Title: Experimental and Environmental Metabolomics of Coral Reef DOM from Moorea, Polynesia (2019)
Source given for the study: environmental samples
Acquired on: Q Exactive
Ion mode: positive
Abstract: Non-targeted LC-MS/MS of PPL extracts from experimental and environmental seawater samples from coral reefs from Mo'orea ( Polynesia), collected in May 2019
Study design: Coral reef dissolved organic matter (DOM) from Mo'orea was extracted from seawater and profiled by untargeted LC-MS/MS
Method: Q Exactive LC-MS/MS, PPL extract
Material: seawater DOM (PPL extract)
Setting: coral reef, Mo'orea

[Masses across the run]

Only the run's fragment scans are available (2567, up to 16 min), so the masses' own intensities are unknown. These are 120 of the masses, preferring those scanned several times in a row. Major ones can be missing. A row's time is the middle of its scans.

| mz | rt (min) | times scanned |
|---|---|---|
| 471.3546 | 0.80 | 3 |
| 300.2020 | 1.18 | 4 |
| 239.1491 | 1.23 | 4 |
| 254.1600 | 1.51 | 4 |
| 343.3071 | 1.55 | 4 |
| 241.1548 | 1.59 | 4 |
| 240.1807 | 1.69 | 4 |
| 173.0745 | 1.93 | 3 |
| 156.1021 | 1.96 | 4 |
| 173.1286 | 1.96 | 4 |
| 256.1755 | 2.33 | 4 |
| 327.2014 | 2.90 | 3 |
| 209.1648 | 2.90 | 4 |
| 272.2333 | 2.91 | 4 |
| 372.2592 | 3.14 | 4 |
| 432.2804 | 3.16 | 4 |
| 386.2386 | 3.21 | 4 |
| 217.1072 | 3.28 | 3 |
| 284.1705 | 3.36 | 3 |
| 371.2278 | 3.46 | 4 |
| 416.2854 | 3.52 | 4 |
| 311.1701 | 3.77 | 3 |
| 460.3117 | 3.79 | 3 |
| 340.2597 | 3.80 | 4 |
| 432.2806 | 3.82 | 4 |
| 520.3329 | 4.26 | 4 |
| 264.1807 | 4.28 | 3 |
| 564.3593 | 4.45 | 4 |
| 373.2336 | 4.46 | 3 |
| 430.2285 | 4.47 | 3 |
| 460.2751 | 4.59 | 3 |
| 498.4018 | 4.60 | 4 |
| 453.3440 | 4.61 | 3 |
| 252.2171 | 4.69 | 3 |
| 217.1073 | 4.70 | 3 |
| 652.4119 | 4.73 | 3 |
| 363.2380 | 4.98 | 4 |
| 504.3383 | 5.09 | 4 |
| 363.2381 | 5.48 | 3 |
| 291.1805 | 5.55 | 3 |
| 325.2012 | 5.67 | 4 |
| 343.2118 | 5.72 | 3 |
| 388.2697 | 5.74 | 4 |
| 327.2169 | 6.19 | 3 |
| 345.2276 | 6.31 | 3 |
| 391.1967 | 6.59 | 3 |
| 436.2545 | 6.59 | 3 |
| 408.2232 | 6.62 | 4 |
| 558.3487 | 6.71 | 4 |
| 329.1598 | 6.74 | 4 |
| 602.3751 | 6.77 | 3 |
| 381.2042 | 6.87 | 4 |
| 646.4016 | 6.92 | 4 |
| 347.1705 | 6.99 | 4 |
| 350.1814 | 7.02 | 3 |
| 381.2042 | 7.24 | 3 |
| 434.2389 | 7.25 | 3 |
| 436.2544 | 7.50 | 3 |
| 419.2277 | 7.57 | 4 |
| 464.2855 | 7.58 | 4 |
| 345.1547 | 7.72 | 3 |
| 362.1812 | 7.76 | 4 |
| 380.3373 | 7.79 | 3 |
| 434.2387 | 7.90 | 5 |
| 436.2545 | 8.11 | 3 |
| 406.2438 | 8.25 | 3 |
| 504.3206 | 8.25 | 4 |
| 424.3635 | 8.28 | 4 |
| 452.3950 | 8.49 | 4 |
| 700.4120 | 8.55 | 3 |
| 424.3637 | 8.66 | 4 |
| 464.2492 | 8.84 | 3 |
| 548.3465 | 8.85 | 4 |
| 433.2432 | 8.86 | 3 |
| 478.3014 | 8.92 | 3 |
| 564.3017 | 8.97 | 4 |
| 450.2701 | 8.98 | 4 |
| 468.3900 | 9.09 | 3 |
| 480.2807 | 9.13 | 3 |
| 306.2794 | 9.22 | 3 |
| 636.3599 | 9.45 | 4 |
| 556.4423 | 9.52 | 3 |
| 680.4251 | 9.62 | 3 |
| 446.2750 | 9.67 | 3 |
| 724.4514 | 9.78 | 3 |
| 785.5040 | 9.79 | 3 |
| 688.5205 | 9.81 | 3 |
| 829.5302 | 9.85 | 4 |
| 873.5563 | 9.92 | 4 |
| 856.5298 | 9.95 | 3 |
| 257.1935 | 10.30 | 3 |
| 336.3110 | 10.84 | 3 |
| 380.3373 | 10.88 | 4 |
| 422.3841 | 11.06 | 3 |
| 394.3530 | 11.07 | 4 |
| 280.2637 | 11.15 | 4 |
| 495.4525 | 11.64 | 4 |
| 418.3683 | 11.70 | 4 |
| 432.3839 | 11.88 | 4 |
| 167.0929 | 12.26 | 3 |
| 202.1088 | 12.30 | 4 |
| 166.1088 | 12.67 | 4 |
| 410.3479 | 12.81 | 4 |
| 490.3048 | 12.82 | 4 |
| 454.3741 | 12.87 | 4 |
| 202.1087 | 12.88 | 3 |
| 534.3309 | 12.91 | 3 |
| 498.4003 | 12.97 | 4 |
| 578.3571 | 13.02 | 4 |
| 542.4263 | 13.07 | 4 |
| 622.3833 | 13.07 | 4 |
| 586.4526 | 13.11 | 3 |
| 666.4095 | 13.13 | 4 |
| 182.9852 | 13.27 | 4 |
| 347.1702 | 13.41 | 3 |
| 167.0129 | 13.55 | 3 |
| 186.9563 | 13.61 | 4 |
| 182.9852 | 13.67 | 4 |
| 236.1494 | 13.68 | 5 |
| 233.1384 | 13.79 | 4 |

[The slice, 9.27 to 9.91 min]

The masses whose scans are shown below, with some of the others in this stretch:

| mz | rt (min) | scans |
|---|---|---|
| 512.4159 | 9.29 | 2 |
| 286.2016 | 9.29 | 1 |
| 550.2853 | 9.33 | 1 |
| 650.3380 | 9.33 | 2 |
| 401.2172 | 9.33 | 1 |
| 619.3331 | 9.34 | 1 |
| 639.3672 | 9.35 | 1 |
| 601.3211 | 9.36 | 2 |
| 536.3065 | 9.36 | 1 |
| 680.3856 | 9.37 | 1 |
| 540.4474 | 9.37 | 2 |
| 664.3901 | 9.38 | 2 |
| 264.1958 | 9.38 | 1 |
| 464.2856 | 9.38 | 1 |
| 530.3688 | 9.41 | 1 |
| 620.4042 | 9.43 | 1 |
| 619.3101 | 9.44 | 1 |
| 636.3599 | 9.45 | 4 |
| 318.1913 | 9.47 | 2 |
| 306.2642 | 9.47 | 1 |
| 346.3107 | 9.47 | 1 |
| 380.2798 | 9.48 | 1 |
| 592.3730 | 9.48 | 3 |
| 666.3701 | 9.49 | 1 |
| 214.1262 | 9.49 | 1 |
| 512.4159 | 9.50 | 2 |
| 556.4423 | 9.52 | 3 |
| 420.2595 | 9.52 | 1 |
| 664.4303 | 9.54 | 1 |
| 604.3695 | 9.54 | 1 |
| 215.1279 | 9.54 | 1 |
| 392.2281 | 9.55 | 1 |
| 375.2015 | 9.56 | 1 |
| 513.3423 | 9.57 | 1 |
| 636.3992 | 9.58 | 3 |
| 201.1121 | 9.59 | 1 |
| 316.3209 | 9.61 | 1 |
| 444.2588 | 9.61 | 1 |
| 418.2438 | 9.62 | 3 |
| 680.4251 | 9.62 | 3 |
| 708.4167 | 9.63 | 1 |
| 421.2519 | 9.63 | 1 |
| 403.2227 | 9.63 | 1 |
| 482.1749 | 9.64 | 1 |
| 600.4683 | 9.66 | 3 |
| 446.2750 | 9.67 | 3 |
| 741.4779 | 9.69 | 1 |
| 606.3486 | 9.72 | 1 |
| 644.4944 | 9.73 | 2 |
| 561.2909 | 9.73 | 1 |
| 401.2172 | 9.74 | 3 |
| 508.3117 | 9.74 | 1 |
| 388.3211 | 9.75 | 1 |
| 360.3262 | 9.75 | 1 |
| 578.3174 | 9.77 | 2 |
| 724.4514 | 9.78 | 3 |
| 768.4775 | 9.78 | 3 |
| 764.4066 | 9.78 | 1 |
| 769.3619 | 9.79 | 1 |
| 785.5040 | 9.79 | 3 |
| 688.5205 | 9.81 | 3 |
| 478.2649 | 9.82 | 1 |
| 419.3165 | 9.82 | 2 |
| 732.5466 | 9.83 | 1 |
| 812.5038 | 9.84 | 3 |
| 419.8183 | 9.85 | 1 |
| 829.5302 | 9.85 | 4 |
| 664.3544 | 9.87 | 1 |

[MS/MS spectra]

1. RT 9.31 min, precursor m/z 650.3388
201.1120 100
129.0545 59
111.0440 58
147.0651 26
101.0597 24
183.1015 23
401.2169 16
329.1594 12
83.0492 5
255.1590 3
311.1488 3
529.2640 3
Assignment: Tentative composition C30H52NO14+. Confidence 0.62.
Peaks:
401.2169: C20H33O8+
329.1594: C16H25O7+
201.1120: C10H17O4+
183.1015: C10H15O3+
147.0651: C6H11O4+
129.0545: C6H9O3+
111.0440: C6H7O2+
101.0597: C5H9O2+
83.0492: C5H7O+
Chance of each structure for C30H48O14 [M+NH4]+:
O=C(O)CCCCC(=O)OCCCCOC(=O)CCCCC(=O)OCCCCOC(=O)CCCCC(=O)OCCCC(=O)O (in silico) 0.14
other 0.86

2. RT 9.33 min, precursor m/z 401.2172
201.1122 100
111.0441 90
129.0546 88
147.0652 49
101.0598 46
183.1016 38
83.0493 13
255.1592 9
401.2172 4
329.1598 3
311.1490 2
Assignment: Composition C20H33O8+; not identified further. Confidence 1.00. Likely class: Carboxylic acids and derivatives.
Peaks:
401.2172: precursor
255.1592: C14H23O4+
201.1122: C10H17O4+
183.1016: C10H15O3+
147.0652: C6H11O4+
129.0546: C6H9O3+
111.0441: C6H7O2+
101.0598: C5H9O2+
83.0493: C5H7O+

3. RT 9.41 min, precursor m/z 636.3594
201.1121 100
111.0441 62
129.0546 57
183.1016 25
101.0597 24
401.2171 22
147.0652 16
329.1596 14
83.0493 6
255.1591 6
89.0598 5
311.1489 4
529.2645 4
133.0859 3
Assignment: Ion C30H54NO13+, likely [M+NH4]+ of C30H50O13; structure open. Confidence 0.95.
Peaks:
401.2171: C20H33O8+
329.1596: C16H25O7+
311.1489: C16H23O6+
255.1591: C14H23O4+
201.1121: C10H17O4+
183.1016: C10H15O3+
147.0652: C6H11O4+
129.0546: C6H9O3+
111.0441: C6H7O2+
101.0597: C5H9O2+
89.0598: C4H9O2+
83.0493: C5H7O+
Chance of each structure for C30H50O13 [M+NH4]+:
O=C(O)CCCCC(=O)OCCCCOC(=O)CCCCC(=O)OCCCCOC(=O)CCCCC(=O)OCCCCO (in silico) 0.19
other 0.81

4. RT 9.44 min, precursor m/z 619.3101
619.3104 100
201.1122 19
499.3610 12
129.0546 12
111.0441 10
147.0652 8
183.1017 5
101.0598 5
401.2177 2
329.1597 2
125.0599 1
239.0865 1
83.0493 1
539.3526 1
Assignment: Tentative composition C36H44NO8+. The selected precursor is its M+1 isotope peak. Confidence 0.72.

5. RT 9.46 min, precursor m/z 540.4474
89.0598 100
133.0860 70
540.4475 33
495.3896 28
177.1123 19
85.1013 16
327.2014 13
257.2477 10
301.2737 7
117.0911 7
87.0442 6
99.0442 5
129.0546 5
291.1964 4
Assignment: Tentatively CCCCCCCCCCCCCCOCCOCCOCCOCCOCCOCCOCCO or a related isomer (C28H58O8, [M+NH4]+). Confidence 0.52. Likely class: Organooxygen compounds.
Peaks:
540.4475: precursor
495.3896: C26H55O8+ loss of C2H7N
327.2014: C14H31O8+
291.1964: C18H27O3+
257.2477: C16H33O2+
129.0546: C6H9O3+
117.0911: C6H13O2+
99.0442: C5H7O2+
87.0442: C4H7O2+
85.1013: C6H13+
Chance of each structure for C28H58O8 [M+NH4]+:
CCCCCCCCCCCCCCOCCOCCOCCOCCOCCOCCOCCO 0.32
other 0.68

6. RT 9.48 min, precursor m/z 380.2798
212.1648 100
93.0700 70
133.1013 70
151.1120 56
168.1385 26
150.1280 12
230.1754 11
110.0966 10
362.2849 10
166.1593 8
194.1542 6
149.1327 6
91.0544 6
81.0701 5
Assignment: Composition C22H38NO4+; not identified further. Confidence 1.00. Likely class: Fatty Acyls.
Peaks:
230.1754: C12H24NO3+
212.1648: C12H22NO2+
194.1542: C12H20NO+
168.1385: C10H18NO+
166.1593: C11H20N+
151.1120: C10H15O+
150.1280: C10H16N+
149.1327: C11H17+
110.0966: C7H12N+
93.0700: C7H9+
91.0544: C7H7+
81.0701: C6H9+

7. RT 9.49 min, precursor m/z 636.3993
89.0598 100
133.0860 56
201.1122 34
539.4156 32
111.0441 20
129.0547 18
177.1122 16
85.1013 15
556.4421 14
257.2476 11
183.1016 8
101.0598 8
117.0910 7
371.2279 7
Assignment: Tentatively CCCCCCCCCCCCOCCOCCOCCOCCOCCOCCOCCOCCOS(=O)(=O)O or a related isomer (C28H58O12S, [M+NH4]+). Confidence 0.70. Likely class: Organic sulfuric acids and derivatives.
Peaks:
539.4156: C28H59O9+ loss of H3NO3S
371.2279: C16H35O9+
257.2476: C16H33O2+
201.1122: C10H17O4+
183.1016: C10H15O3+
177.1122: C8H17O4+
129.0547: C6H9O3+
117.0910: C6H13O2+
111.0441: C6H7O2+
101.0598: C5H9O2+
89.0598: C4H9O2+
85.1013: C6H13+

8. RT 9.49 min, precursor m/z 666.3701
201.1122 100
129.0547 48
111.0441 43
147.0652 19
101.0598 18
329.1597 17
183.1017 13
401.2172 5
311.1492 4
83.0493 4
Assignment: Ion C31H56NO14+, likely [M+NH4]+ of C31H52O14; structure open. Confidence 0.96. Likely class: Carboxylic acids and derivatives.
Peaks:
401.2172: C20H33O8+
329.1597: C16H25O7+
201.1122: C10H17O4+
183.1017: C10H15O3+
147.0652: C6H11O4+
129.0547: C6H9O3+
111.0441: C6H7O2+
101.0598: C5H9O2+

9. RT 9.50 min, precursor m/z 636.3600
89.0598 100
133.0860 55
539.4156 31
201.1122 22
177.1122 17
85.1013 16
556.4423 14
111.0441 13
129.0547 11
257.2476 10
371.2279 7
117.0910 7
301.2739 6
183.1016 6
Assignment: Ion C30H54NO13+, likely [M+NH4]+ of C30H50O13; structure open. This scan alone may not settle the call. Confidence 0.89.
Peaks:
371.2279: C16H35O9+
301.2739: C18H37O3+
257.2476: C16H33O2+
201.1122: C10H17O4+
183.1016: C10H15O3+
177.1122: C8H17O4+
129.0547: C6H9O3+
117.0910: C6H13O2+
111.0441: C6H7O2+
89.0598: C4H9O2+
85.1013: C6H13+
Chance of each structure for C30H50O13 [M+NH4]+:
O=C(O)CCCCC(=O)OCCCCOC(=O)CCCCC(=O)OCCCCOC(=O)CCCCC(=O)OCCCCO (in silico) 0.15
other 0.85

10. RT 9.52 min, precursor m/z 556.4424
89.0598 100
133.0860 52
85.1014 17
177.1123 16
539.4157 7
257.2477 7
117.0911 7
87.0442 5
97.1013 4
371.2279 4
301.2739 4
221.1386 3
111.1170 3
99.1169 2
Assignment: Tentatively Octaethylene glycol monododecyl ether, CCCCCCCCCCCCOCCOCCOCCOCCOCCOCCOCCOCCO or a related isomer (C28H58O9, [M+NH4]+). Confidence 0.58. Likely class: Organooxygen compounds.
Peaks:
539.4157: C28H59O9+ loss of NH3
257.2477: C16H33O2+
177.1123: C8H17O4+
117.0911: C6H13O2+
97.1013: C7H13+
89.0598: C4H9O2+
87.0442: C4H7O2+
85.1014: C6H13+

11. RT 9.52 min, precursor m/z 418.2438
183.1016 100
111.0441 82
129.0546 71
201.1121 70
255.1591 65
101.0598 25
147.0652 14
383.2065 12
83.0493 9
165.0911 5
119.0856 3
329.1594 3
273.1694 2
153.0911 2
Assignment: Composition C20H36NO8+; not identified further. Confidence 1.00.
Peaks:
383.2065: C20H31O7+ loss of H2O + NH3
255.1591: C14H23O4+
201.1121: C10H17O4+
183.1016: C10H15O3+
165.0911: C10H13O2+
147.0652: C6H11O4+
129.0546: C6H9O3+
111.0441: C6H7O2+
101.0598: C5H9O2+
83.0493: C5H7O+

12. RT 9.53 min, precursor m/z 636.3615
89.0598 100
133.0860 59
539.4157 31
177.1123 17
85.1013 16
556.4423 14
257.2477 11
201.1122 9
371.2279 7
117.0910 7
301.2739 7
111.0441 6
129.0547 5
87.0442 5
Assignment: Ion C30H54NO13+, likely [M+NH4]+ of C30H50O13; structure open. This scan alone may not settle the call. Confidence 0.82.
Peaks:
371.2279: C16H35O9+
301.2739: C18H37O3+
257.2477: C16H33O2+
201.1122: C10H17O4+
177.1123: C8H17O4+
129.0547: C6H9O3+
117.0910: C6H13O2+
111.0441: C6H7O2+
89.0598: C4H9O2+
87.0442: C4H7O2+
85.1013: C6H13+
Chance of each structure for C30H50O13 [M+NH4]+:
O=C(O)CCCCC(=O)OCCCCOC(=O)CCCCC(=O)OCCCCOC(=O)CCCCC(=O)OCCCCO (in silico) 0.15
other 0.85

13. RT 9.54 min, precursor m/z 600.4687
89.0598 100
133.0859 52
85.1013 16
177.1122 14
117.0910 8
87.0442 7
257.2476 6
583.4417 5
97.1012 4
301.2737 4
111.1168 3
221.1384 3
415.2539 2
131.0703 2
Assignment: Tentatively CCCCCCCCCCOCC(C)OCC(C)OCCOCCOCCOCCOCCOCCOCCO or a related isomer (C30H62O10, [M+NH4]+). Confidence 0.50. Likely class: Organooxygen compounds.
Peaks:
583.4417: C30H63O10+ loss of NH3
257.2476: C16H33O2+
177.1122: C8H17O4+
117.0910: C6H13O2+
97.1012: C7H13+
89.0598: C4H9O2+
87.0442: C4H7O2+
85.1013: C6H13+

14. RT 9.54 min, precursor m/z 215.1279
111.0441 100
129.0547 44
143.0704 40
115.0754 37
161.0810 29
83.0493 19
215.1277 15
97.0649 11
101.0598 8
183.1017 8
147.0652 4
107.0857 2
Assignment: Composition C11H19O4+; not identified further. Confidence 0.99.
Peaks:
215.1277: precursor
183.1017: C10H15O3+ loss of CH4O
161.0810: C7H13O4+ loss of C4H6
143.0704: C7H11O3+ loss of C4H8O
129.0547: C6H9O3+ loss of C5H10O
115.0754: C6H11O2+
111.0441: C6H7O2+
101.0598: C5H9O2+
97.0649: C6H9O+
83.0493: C5H7O+

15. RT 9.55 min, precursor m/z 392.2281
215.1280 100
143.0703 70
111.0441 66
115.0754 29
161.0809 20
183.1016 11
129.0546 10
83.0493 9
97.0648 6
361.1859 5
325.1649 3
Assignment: Ion C18H34NO8+, likely [M+NH4]+ of C18H30O8; structure open. Confidence 1.00.
Peaks:
361.1859: C17H29O8+ loss of CH5N
215.1280: C11H19O4+
183.1016: C10H15O3+
161.0809: C7H13O4+
143.0703: C7H11O3+
129.0546: C6H9O3+
115.0754: C6H11O2+
111.0441: C6H7O2+
97.0648: C6H9O+
83.0493: C5H7O+
Chance of each structure for C18H30O8 [M+NH4]+:
COC(=O)CCCCC(=O)OCCCCOC(=O)CCCCC(=O)OC 0.27
other 0.73

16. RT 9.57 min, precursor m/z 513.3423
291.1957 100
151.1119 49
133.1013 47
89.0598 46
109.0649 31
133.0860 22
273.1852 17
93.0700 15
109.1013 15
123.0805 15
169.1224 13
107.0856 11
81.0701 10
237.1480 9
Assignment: Tentative composition C28H49O8+. Confidence 0.58.
Peaks:
291.1957: C18H27O3+
273.1852: C18H25O2+
237.1480: C14H21O3+
169.1224: C10H17O2+
151.1119: C10H15O+
123.0805: C8H11O+
109.1013: C8H13+
109.0649: C7H9O+
107.0856: C8H11+
93.0700: C7H9+
81.0701: C6H9+

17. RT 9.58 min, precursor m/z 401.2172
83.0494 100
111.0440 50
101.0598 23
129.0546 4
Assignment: Tentative composition C20H33O8+. Confidence 0.57.
Peaks:
111.0440: C6H7O2+
101.0598: C5H9O2+
83.0494: C5H7O+

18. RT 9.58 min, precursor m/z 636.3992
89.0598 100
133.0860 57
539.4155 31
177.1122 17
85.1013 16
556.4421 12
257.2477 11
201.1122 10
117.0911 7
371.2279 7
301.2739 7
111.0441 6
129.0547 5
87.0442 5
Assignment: Likely CCCCCCCCCCCCOCCOCCOCCOCCOCCOCCOCCOCCOS(=O)(=O)O or a close isomer (C28H58O12S, [M+NH4]+). Confidence 0.72. Likely class: Organic sulfuric acids and derivatives.
Peaks:
539.4155: C28H59O9+ loss of H3NO3S
371.2279: C16H35O9+
301.2739: C18H37O3+
257.2477: C16H33O2+
201.1122: C10H17O4+
177.1122: C8H17O4+
129.0547: C6H9O3+
117.0911: C6H13O2+
111.0441: C6H7O2+
89.0598: C4H9O2+
87.0442: C4H7O2+
85.1013: C6H13+

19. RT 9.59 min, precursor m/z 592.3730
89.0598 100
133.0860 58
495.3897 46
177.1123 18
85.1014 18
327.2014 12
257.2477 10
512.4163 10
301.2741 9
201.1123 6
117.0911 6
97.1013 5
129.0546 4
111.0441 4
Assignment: Tentatively CCCCCCCCCCCCOCCOCCOCCOCCOCCOCCOCCOS(=O)(=O)O or a related isomer (C26H54O11S, [M+NH4]+). Confidence 0.57. Likely class: Organic sulfuric acids and derivatives.
Peaks:
495.3897: C26H55O8+ loss of H3NO3S
327.2014: C14H31O8+
301.2741: C18H37O3+
257.2477: C16H33O2+
201.1123: C10H17O4+
177.1123: C8H17O4+
129.0546: C6H9O3+
117.0911: C6H13O2+
97.1013: C7H13+
89.0598: C4H9O2+
85.1014: C6H13+

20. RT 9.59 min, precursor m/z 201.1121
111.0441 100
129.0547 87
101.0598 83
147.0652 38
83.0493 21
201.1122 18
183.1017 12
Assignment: Composition C10H17O4+; not identified further. Confidence 1.00.
Peaks:
201.1122: precursor
183.1017: C10H15O3+ loss of H2O
147.0652: C6H11O4+ loss of C4H6
129.0547: C6H9O3+ loss of C4H8O
111.0441: C6H7O2+ loss of C4H10O2
101.0598: C5H9O2+
83.0493: C5H7O+

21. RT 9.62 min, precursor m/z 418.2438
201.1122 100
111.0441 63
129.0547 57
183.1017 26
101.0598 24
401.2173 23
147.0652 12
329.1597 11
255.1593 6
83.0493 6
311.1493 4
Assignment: Formula C20H32O8, ion [M+NH4]+. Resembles (AA-BD)2 cylic (O=C1CCCCC(=O)OCCCCOC(=O)CCCCC(=O)OCCCCO1) but not peak for peak; possibly an isomer.
Peaks:
401.2173: C20H33O8+ loss of NH3
255.1593: C14H23O4+
201.1122: C10H17O4+
183.1017: C10H15O3+
147.0652: C6H11O4+
129.0547: C6H9O3+
111.0441: C6H7O2+
101.0598: C5H9O2+
83.0493: C5H7O+

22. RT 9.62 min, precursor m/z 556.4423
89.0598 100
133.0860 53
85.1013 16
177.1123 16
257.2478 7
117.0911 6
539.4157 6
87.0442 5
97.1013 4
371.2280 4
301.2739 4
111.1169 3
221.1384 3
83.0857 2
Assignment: Composition C28H62NO9+; not identified further. Confidence 1.00. Likely class: Organooxygen compounds.
Peaks:
539.4157: C28H59O9+ loss of NH3
371.2280: C16H35O9+
257.2478: C16H33O2+
177.1123: C8H17O4+
117.0911: C6H13O2+
97.1013: C7H13+
89.0598: C4H9O2+
87.0442: C4H7O2+
85.1013: C6H13+

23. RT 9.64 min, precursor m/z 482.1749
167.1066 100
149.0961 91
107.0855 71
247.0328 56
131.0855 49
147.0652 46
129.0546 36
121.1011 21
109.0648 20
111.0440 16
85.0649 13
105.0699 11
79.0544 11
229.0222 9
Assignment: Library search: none. Candidate ion formulas, none certain: C25H28N3O5S+, score 0.26. By mass alone: 149.0961 C10H13O+, 147.0652 C6H11O4+, 131.0855 C10H11+, 129.0546 C6H9O3+, 121.1011 C9H13+, 111.0440 C6H7O2+, 109.0648 C7H9O+, 107.0855 C8H11+, 105.0699 C8H9+, 85.0649 C5H9O+, 79.0544 C6H7+.

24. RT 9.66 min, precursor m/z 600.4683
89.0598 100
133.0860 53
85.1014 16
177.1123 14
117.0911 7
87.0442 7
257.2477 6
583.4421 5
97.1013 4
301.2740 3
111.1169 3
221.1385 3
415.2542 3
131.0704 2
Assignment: Composition C30H66NO10+; not identified further. Confidence 1.00. Likely class: Organooxygen compounds.
Peaks:
583.4421: C30H63O10+ loss of NH3
257.2477: C16H33O2+
177.1123: C8H17O4+
117.0911: C6H13O2+
97.1013: C7H13+
89.0598: C4H9O2+
87.0442: C4H7O2+
85.1014: C6H13+

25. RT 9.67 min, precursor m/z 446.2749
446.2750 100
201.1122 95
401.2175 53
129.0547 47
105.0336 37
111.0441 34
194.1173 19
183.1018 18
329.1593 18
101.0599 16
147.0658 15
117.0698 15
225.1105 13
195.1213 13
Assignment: Ion C22H40NO8+, likely [M+NH4]+ of C22H36O8; structure open. Confidence 0.90.
Peaks:
446.2750: precursor
401.2175: C20H33O8+ loss of C2H7N
329.1593: C16H25O7+
201.1122: C10H17O4+
194.1173: C11H16NO2+
183.1018: C10H15O3+
147.0658: C6H11O4+
129.0547: C6H9O3+
117.0698: C9H9+
111.0441: C6H7O2+
105.0336: C7H5O+
101.0599: C5H9O2+

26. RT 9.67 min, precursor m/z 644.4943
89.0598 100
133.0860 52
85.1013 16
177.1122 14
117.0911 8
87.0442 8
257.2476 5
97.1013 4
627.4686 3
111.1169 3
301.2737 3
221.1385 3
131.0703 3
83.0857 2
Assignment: Composition C32H70NO11+; not identified further. Confidence 0.99. Likely class: Organooxygen compounds.
Peaks:
257.2476: C16H33O2+
177.1122: C8H17O4+
117.0911: C6H13O2+
97.1013: C7H13+
89.0598: C4H9O2+
87.0442: C4H7O2+
85.1013: C6H13+

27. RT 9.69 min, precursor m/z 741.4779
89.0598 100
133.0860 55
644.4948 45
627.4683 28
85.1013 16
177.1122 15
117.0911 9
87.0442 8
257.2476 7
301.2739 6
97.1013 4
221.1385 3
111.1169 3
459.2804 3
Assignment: Tentative composition C32H73N2O14S+. This ion alone may not settle the call. Confidence 0.83.
Peaks:
301.2739: C18H37O3+
257.2476: C16H33O2+
177.1122: C8H17O4+
117.0911: C6H13O2+
97.1013: C7H13+
89.0598: C4H9O2+
87.0442: C4H7O2+
85.1013: C6H13+

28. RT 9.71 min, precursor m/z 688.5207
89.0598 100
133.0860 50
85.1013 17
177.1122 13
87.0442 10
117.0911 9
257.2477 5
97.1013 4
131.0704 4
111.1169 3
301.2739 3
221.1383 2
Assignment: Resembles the [M+NH4]+ spectrum of Polidocanol (CCCCCCCCCCCCOCCOCCOCCOCCOCCOCCOCCOCCOCCO, m/z 600.4681); the precursor differs by +C4H8O2. That gives C34H70O12 ([M+NH4]+). The scaffold is a hypothesis.
Peaks:
301.2739: C18H37O3+
257.2477: C16H33O2+
221.1383: C10H21O5+
177.1122: C8H17O4+
131.0704: C6H11O3+
117.0911: C6H13O2+
111.1169: C8H15+
97.1013: C7H13+
89.0598: C4H9O2+
87.0442: C4H7O2+
85.1013: C6H13+

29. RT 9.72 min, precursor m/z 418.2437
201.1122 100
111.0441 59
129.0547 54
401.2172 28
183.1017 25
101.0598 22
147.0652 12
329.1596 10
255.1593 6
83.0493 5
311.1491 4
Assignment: Level 3: C20H32O8 | [M+NH4]+ | (AA-BD)2 cylic or isomer | O=C1CCCCC(=O)OCCCCOC(=O)CCCCC(=O)OCCCCO1.
Peaks:
401.2172: C20H33O8+ loss of NH3
255.1593: C14H23O4+
201.1122: C10H17O4+
183.1017: C10H15O3+
147.0652: C6H11O4+
129.0547: C6H9O3+
111.0441: C6H7O2+
101.0598: C5H9O2+
83.0493: C5H7O+

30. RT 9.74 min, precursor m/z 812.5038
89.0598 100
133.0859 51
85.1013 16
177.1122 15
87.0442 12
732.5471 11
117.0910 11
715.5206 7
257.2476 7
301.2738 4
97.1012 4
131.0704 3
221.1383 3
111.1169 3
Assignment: Tentatively CCCCCCCCCCCCOCCOCCOCCOCCOCCOCCOCCOCCOCCOCCOCCOCCOS(=O)(=O)O or a related isomer (C36H74O16S, [M+NH4]+). Confidence 0.55.
Peaks:
715.5206: C36H75O13+ loss of H3NO3S
301.2738: C18H37O3+
257.2476: C16H33O2+
177.1122: C8H17O4+
117.0910: C6H13O2+
89.0598: C4H9O2+
87.0442: C4H7O2+
85.1013: C6H13+

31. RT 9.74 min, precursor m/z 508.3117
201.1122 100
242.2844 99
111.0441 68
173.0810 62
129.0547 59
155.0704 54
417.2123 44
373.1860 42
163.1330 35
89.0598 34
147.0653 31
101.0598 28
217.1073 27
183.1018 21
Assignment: Composition C24H46NO10+; not identified further. Confidence 0.95. Likely class: Carboxylic acids and derivatives.
Peaks:
242.2844: C16H36N+
217.1073: C10H17O5+
201.1122: C10H17O4+
183.1018: C10H15O3+
173.0810: C8H13O4+
163.1330: C8H19O3+
155.0704: C8H11O3+
147.0653: C6H11O4+
129.0547: C6H9O3+
111.0441: C6H7O2+
101.0598: C5H9O2+
89.0598: C4H9O2+

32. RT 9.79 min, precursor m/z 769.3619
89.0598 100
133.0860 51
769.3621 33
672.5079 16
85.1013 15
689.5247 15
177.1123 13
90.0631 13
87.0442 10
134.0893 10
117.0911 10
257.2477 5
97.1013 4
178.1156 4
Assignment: Ion C36H58NaO16+, likely [M+Na]+ of C36H58O16; structure open. This ion alone may not settle the call. Confidence 0.77.
Peaks:
769.3621: precursor
257.2477: C16H33O2+
177.1123: C8H17O4+
117.0911: C6H13O2+
89.0598: C4H9O2+
87.0442: C4H7O2+
85.1013: C6H13+

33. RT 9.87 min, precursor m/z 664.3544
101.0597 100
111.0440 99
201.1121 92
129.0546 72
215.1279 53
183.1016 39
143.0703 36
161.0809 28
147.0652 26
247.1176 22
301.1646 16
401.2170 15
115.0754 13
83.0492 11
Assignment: Ion C31H54NO14+, likely [M+NH4]+ of C31H50O14; structure open. Confidence 0.98. Likely class: Carboxylic acids and derivatives.
Peaks:
401.2170: C20H33O8+
301.1646: C15H25O6+
247.1176: C11H19O6+
215.1279: C11H19O4+
201.1121: C10H17O4+
183.1016: C10H15O3+
161.0809: C7H13O4+
147.0652: C6H11O4+
143.0703: C7H11O3+
129.0546: C6H9O3+
115.0754: C6H11O2+
111.0440: C6H7O2+
101.0597: C5H9O2+
83.0492: C5H7O+

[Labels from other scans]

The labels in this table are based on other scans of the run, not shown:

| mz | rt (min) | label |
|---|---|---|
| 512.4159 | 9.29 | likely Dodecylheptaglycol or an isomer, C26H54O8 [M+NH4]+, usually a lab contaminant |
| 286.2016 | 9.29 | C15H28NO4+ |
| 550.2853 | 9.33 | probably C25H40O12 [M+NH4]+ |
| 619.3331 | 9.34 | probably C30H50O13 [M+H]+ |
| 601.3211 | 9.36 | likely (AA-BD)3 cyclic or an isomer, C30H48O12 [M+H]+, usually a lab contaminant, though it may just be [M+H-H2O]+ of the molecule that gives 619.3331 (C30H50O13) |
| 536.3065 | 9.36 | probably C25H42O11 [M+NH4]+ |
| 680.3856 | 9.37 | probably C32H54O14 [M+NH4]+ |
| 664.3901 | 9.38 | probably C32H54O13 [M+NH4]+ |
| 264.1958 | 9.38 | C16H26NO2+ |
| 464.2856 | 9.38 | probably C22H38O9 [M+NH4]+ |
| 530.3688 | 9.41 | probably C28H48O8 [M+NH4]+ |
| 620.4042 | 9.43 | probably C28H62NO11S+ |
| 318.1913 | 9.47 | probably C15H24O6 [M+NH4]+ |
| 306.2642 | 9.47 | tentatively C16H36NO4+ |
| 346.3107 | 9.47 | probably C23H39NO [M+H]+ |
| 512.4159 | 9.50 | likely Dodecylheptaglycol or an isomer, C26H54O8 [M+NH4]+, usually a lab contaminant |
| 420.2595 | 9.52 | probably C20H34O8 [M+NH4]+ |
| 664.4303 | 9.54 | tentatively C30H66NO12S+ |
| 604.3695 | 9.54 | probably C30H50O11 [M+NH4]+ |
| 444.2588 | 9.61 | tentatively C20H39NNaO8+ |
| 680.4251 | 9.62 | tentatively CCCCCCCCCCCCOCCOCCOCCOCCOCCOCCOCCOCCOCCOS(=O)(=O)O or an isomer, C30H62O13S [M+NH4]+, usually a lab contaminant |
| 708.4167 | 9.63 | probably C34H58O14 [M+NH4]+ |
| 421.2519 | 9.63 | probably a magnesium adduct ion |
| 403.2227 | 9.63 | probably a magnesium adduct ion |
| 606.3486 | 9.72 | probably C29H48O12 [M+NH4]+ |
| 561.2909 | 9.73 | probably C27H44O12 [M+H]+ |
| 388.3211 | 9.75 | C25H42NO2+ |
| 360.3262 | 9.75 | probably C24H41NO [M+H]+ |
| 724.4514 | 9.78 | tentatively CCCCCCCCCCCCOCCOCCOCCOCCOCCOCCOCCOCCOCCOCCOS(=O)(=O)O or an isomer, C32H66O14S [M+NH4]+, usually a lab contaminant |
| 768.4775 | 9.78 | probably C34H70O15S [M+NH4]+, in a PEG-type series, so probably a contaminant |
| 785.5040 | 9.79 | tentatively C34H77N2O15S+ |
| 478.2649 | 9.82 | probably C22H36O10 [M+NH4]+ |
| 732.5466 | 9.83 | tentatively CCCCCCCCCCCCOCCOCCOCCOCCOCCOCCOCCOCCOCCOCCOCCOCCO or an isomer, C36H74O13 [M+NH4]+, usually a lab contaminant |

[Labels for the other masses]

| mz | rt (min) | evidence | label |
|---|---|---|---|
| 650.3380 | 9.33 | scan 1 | tentatively C30H52NO14+ |
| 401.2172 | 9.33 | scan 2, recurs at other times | C20H33O8+ (perhaps background, or a peak's tail) |
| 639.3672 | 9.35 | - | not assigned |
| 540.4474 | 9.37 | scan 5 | tentatively CCCCCCCCCCCCCCOCCOCCOCCOCCOCCOCCOCCO or an isomer, C28H58O8 [M+NH4]+, usually a lab contaminant |
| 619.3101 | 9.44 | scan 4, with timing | probably [M+2Na-H]+ of the molecule that gives 592.3730 (tentatively CCCCCCCCCCCCOCCOCCOCCOCCOCCOCCOCCOS(=O)(=O)O or an isomer), usually a lab contaminant |
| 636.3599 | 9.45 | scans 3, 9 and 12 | probably C30H50O13 [M+NH4]+ |
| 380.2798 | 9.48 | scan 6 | C22H38NO4+ |
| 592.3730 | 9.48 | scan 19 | tentatively CCCCCCCCCCCCOCCOCCOCCOCCOCCOCCOCCOS(=O)(=O)O or an isomer, C26H54O11S [M+NH4]+, usually a lab contaminant |
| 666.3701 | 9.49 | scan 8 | probably C31H52O14 [M+NH4]+ |
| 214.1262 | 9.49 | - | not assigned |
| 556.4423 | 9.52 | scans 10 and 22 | tentatively Octaethylene glycol monododecyl ether or an isomer, C28H58O9 [M+NH4]+, usually a lab contaminant |
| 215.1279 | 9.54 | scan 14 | C11H19O4+ |
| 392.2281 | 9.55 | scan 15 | probably C18H30O8 [M+NH4]+ |
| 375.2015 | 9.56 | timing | probably [M+H]+ of the molecule that gives 392.2281 (C18H30O8) |
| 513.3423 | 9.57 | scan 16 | tentatively C28H49O8+ |
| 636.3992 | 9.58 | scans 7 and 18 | likely CCCCCCCCCCCCOCCOCCOCCOCCOCCOCCOCCOCCOS(=O)(=O)O or an isomer, C28H58O12S [M+NH4]+, usually a lab contaminant |
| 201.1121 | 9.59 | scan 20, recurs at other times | C10H17O4+ (perhaps background, or a peak's tail) |
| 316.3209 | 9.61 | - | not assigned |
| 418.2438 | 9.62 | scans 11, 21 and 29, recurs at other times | tentatively (AA-BD)2 cylic or an isomer, C20H32O8 [M+NH4]+, usually a lab contaminant (perhaps background, or a peak's tail) |
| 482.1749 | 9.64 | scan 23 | not assigned |
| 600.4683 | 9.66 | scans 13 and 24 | tentatively CCCCCCCCCCOCC(C)OCC(C)OCCOCCOCCOCCOCCOCCOCCO or an isomer, C30H62O10 [M+NH4]+, usually a lab contaminant |
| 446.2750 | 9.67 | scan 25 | probably C22H36O8 [M+NH4]+ |
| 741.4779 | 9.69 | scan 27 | tentatively C32H73N2O14S+ |
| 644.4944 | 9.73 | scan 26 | C32H70NO11+, in a PEG-type series, so probably a contaminant |
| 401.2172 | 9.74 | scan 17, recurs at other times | tentatively C20H33O8+ (perhaps background, or a peak's tail) |
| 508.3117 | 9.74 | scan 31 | C24H46NO10+ |
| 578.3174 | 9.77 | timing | probably [M+NH4]+ of the molecule that gives 561.2909 (C27H44O12) |
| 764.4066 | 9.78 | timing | probably [M+NH4]+ of the molecule that gives 769.3619 (C36H58O16) |
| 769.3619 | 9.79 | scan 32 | probably C36H58O16 [M+Na]+ |
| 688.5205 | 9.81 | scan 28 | probably C34H70O12 [M+NH4]+, in a PEG-type series, so probably a contaminant |
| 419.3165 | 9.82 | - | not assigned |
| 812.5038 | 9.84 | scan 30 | tentatively CCCCCCCCCCCCOCCOCCOCCOCCOCCOCCOCCOCCOCCOCCOCCOCCOS(=O)(=O)O or an isomer, C36H74O16S [M+NH4]+, usually a lab contaminant |
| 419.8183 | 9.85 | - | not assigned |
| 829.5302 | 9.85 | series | likely a PEG-type polymer or detergent, in a series 44.026 Da apart in neutral mass |
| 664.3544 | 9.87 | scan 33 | probably C31H50O14 [M+NH4]+ |

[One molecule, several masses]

- At 9.48 min, 2 masses probably come from one molecule, tentatively CCCCCCCCCCCCOCCOCCOCCOCCOCCOCCOCCOS(=O)(=O)O or an isomer (C26H54O11S), usually a lab contaminant: 592.3730 [M+NH4]+ and 619.3101 [M+2Na-H]+.
- At 9.55 min, 2 masses probably come from one molecule, C18H30O8: 392.2281 [M+NH4]+ and 375.2015 [M+H]+.
- At 9.73 min, 2 masses probably come from one molecule, C27H44O12: 561.2909 [M+H]+ and 578.3174 [M+NH4]+.
- At 9.79 min, 2 masses probably come from one molecule, C36H58O16: 769.3619 [M+Na]+ and 764.4066 [M+NH4]+.